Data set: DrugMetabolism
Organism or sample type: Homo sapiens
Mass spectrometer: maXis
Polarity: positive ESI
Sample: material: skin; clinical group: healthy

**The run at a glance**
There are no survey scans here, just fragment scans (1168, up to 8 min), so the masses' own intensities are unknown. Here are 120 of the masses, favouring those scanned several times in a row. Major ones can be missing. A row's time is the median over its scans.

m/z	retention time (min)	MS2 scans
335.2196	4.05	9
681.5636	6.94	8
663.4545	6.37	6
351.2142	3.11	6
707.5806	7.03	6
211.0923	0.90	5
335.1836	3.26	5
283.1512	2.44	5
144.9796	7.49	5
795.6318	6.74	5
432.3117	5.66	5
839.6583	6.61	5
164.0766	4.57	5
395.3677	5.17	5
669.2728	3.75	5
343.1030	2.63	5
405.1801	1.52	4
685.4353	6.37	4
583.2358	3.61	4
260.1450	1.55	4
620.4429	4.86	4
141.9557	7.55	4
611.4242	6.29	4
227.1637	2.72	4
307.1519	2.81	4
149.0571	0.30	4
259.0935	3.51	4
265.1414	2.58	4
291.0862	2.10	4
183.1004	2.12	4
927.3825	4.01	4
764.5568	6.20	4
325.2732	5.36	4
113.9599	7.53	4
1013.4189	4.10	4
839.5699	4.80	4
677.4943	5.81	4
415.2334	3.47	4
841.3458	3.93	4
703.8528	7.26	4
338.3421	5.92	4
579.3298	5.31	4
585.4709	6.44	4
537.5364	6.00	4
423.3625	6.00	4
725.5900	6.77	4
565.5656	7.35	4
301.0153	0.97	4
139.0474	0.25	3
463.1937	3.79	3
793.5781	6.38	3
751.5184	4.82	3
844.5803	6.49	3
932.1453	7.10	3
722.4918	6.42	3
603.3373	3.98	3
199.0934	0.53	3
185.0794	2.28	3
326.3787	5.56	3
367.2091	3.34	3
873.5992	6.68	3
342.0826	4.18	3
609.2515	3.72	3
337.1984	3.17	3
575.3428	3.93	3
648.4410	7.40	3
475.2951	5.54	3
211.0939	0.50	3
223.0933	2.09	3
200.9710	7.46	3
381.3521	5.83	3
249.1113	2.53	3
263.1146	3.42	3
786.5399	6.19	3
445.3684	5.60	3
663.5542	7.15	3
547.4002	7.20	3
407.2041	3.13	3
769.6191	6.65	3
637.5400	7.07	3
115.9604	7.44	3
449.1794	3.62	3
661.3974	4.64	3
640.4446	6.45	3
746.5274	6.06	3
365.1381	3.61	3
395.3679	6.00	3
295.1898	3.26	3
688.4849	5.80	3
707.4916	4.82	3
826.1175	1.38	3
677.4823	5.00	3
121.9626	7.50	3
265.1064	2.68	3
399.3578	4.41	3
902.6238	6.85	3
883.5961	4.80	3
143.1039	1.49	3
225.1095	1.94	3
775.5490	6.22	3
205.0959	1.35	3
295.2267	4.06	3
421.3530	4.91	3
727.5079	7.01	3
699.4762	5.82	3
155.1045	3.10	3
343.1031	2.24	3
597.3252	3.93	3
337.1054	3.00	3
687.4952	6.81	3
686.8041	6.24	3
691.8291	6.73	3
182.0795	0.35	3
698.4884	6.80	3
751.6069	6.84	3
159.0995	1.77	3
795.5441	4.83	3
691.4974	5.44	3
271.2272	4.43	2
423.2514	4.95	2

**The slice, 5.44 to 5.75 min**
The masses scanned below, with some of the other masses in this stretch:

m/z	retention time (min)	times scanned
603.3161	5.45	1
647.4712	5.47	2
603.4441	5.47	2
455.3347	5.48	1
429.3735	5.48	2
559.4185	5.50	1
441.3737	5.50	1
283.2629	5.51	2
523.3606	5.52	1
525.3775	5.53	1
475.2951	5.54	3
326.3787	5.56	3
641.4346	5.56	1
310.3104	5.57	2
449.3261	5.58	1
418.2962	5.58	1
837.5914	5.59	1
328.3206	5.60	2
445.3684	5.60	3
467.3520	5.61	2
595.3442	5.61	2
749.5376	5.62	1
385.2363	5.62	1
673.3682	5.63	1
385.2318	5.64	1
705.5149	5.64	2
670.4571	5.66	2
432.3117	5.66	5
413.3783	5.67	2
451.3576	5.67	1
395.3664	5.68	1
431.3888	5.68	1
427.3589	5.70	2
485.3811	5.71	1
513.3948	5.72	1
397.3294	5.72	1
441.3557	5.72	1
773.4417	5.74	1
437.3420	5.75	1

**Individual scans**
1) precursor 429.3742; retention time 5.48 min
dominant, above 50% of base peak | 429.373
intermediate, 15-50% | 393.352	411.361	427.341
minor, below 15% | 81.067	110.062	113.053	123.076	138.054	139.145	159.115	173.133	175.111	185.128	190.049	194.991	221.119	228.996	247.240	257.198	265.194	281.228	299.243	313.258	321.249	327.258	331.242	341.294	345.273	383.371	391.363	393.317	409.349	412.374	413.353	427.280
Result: Tentative composition C29H49O2+.

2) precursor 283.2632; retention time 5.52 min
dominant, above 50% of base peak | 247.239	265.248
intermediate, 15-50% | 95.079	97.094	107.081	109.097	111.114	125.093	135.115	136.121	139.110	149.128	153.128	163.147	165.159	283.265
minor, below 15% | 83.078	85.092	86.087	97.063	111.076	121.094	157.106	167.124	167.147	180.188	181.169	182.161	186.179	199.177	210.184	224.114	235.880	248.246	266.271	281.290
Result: The ion is C18H35O2+. Some main peaks are unassigned, so the spectrum may be mixed.

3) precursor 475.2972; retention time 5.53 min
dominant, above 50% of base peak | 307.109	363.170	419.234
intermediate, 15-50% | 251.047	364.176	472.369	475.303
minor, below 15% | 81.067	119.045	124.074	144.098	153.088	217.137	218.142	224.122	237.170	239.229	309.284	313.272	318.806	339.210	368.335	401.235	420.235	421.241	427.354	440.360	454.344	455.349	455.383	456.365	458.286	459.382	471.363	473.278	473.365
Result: [M+H]+ of C28H43O4P; best candidate, uncertain: bis(2,4-ditert-butylphenyl) hydrogen phosphate, CC(C)(C)c1ccc(OP(=O)(O)Oc2ccc(C(C)(C)C)cc2C(C)(C)C)c(C(C)(C)C)c1.
Peaks:
419.234 C24H36O4P+ (loss of C4H8)
363.170 C20H28O4P+
307.109 C16H20O4P+
Structure candidates for C28H43O4P [M+H]+, most likely first:
bis(2,4-ditert-butylphenyl) hydrogen phosphate, CC(C)(C)c1ccc(OP(=O)(O)Oc2ccc(C(C)(C)C)cc2C(C)(C)C)c(C(C)(C)C)c1 0.56
bis(3,5-ditert-butylphenyl) hydrogen phosphate, CC(C)(C)c1cc(OP(=O)(O)Oc2cc(C(C)(C)C)cc(C(C)(C)C)c2)cc(C(C)(C)C)c1 0.04
none of these 0.40

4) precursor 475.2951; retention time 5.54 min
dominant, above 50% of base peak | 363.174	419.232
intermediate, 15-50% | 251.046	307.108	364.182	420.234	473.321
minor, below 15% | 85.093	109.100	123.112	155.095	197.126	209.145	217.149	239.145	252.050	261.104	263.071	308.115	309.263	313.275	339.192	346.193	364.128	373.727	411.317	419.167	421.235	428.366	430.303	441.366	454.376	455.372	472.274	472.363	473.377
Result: The ion is C28H44O4P+. This scan alone may not settle the call.

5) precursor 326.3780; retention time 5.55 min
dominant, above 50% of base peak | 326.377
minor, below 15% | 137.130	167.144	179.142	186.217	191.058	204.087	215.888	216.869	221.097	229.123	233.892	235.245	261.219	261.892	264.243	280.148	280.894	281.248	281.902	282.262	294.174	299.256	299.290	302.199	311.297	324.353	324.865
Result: Tentative composition C22H48N+.

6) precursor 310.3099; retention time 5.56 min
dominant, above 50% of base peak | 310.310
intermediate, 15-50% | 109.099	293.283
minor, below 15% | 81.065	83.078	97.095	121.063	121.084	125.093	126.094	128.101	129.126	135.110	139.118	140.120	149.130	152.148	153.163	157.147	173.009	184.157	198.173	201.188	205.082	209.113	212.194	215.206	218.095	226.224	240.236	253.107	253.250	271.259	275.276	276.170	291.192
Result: Tentative composition C20H40NO+.

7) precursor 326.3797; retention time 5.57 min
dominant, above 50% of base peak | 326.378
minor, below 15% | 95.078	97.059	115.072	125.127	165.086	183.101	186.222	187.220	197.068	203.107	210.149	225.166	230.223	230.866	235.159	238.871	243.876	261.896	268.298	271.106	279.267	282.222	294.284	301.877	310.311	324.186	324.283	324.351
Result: Tentative composition C22H48N+. This scan alone may not settle the call.

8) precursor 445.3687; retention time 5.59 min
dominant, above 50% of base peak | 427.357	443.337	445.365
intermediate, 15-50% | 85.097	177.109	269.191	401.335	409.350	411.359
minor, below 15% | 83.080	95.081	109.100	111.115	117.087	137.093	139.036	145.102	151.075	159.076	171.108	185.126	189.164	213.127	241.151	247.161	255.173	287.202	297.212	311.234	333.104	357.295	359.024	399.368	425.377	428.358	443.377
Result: Tentative composition C29H49O3+.

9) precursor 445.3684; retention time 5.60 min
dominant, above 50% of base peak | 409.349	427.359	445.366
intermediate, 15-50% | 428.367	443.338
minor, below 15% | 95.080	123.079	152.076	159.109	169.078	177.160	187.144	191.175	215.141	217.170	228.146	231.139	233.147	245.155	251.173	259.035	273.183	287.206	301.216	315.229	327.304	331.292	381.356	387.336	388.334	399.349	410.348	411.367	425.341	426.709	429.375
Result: Tentative composition C29H49O3+.
Peaks:
445.366 C29H49O3+ precursor
427.359 C29H47O2+ (loss of H2O)
409.349 C29H45O+ (loss of 2 H2O)
327.304 C24H39+
315.229 C21H31O2+
301.216 C20H29O2+
273.183 C18H25O2+
245.155 C16H21O2+
231.139 C15H19O2+
215.141 C15H19O+
123.079 C8H11O+
Structure candidates for C29H48O3 [M+H]+, most likely first:
CCC(CCC(C)C1CCC2C1(C)CCC1C23C=CC2(CC(O)CCC12C)OO3)C(C)C 0.13
CC(=O)CC(C)CCCC(C)C1CCC2C3CC4OC45CC(O)CCC5(C)C3CCC12C 0.03
none of these 0.84

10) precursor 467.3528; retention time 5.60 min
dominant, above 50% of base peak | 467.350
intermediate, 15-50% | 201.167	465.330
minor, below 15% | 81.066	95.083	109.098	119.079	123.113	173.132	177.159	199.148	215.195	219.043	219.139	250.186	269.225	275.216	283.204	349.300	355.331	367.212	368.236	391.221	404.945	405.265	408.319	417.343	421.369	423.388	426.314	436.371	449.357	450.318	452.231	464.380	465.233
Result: Tentative composition C31H47O3+. This scan alone may not settle the call.

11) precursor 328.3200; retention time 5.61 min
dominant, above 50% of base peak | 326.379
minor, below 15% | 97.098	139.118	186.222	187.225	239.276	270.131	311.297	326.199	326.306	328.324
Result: Tentative composition C20H42NO2+. This scan alone may not settle the call. Some main peaks are unassigned, so the spectrum may be mixed.

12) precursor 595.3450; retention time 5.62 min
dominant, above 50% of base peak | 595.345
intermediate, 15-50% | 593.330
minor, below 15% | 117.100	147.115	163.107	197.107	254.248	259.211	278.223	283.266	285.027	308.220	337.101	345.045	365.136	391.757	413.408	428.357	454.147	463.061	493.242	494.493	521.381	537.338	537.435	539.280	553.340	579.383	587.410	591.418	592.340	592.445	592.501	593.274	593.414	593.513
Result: Tentative composition C30H52NaO10+. Another ion of the same compound would help confirm this.

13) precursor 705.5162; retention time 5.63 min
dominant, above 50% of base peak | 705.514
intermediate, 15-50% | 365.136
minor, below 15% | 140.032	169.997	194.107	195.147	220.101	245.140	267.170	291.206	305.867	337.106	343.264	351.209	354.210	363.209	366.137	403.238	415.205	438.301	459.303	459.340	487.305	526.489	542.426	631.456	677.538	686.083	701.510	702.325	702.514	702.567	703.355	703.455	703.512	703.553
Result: Tentative composition C36H74NaO11+. Another ion of the same compound would help confirm this.

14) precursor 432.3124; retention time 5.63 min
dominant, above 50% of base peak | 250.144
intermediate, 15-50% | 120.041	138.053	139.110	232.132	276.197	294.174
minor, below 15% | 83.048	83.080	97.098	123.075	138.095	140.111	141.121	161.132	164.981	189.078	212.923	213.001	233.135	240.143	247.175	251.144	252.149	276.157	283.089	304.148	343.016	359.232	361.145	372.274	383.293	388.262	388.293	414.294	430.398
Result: Tentative composition C26H42NO4+. This scan alone may not settle the call.
Peaks:
414.294 C26H40NO3+ (loss of H2O)
276.197 C17H26NO2+
250.144 C14H20NO3+
232.132 C14H18NO2+
139.110 C9H15O+
138.053 C7H8NO2+

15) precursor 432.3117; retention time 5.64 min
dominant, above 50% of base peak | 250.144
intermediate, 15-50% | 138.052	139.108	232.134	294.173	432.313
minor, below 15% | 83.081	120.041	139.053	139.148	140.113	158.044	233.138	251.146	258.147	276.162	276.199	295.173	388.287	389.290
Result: Tentative composition C26H42NO4+. This scan alone may not settle the call.
Peaks:
432.313 C26H42NO4+ precursor
388.287 C24H38NO3+ (loss of C2H4O)
250.144 C14H20NO3+
232.134 C14H18NO2+

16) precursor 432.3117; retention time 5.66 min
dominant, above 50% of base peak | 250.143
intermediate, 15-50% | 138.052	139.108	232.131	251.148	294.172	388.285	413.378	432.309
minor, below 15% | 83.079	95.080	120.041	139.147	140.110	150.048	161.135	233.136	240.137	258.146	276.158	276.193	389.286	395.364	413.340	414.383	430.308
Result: Tentative composition C26H42NO4+. This scan alone may not settle the call.
Peaks:
432.309 C26H42NO4+ precursor
388.285 C24H38NO3+ (loss of C2H4O)
276.193 C17H26NO2+
276.158 C16H22NO3+
250.143 C14H20NO3+
232.131 C14H18NO2+

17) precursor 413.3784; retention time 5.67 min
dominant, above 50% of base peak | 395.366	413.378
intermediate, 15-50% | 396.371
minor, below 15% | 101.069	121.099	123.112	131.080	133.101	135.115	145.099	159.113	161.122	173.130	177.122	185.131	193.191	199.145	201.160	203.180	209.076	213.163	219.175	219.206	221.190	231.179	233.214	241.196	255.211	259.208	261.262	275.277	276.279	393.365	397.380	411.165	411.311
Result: Ion C29H49O+, likely [M+H]+ of C29H48O; structure open.
Peaks:
413.378 C29H49O+ precursor
395.366 C29H47+ (loss of H2O)
255.211 C19H27+
221.190 C15H25O+
219.175 C15H23O+
213.163 C16H21+
199.145 C15H19+
185.131 C14H17+
145.099 C11H13+
135.115 C10H15+
133.101 C10H13+
121.099 C9H13+
Structure candidates for C29H48O [M+H]+, most likely first:
4,4-dimethyl-8,14-cholestadien-3beta-ol, CC(C)CCCC(C)C1CC=C2C3=C(CCC21C)C1(C)CCC(O)C(C)(C)C1CC3 0.21
CC(C)CCCC(C)C1CCC2C3=CC=C4CCC(O)CCC4(C)C(CCC21C)C3 0.04
none of these 0.75

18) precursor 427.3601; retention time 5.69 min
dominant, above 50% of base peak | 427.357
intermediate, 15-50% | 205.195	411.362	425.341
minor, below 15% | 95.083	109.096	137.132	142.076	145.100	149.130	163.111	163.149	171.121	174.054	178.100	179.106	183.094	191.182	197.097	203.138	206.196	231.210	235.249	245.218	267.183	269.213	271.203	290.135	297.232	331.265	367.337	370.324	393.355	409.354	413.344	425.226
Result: Tentative composition C29H47O2+. This scan alone may not settle the call.

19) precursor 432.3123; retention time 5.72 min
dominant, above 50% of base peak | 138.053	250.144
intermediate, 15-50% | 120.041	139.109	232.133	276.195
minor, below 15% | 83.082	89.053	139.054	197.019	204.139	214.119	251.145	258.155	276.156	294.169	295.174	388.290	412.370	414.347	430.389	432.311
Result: Formula candidates: C26H42NO4+ 0.47; C23H46NO4S+ 0.27. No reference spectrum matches.

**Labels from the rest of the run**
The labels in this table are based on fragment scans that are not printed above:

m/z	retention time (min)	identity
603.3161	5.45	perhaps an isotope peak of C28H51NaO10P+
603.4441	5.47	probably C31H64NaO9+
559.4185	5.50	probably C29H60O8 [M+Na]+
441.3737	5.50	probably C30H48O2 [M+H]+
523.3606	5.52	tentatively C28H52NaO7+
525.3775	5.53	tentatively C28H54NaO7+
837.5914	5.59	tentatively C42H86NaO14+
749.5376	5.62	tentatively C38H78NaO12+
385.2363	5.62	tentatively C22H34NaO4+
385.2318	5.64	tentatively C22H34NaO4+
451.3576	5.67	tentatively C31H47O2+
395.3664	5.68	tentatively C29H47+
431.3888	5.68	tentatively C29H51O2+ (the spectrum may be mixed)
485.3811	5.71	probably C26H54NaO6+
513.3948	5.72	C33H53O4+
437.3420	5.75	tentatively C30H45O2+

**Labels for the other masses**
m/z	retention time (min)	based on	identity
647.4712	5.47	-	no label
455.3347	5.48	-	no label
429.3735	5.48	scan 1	tentatively C29H49O2+
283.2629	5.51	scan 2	probably C18H35O2+ (the spectrum may be mixed)
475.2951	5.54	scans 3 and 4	tentatively bis(2,4-ditert-butylphenyl) hydrogen phosphate, C28H43O4P [M+H]+, usually a lab contaminant
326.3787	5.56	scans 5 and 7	tentatively C22H48N+
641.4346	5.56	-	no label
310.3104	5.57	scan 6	tentatively C20H40NO+
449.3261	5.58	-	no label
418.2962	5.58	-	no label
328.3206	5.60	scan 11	tentatively C20H42NO2+ (the spectrum may be mixed)
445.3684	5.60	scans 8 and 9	tentatively C29H49O3+
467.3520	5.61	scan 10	tentatively C31H47O3+
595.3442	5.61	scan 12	tentatively C30H52NaO10+
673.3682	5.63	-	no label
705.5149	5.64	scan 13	tentatively C36H74NaO11+
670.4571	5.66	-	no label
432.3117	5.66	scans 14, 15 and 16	tentatively C26H42NO4+
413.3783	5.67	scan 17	probably C29H48O [M+H]+
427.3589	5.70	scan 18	tentatively C29H47O2+
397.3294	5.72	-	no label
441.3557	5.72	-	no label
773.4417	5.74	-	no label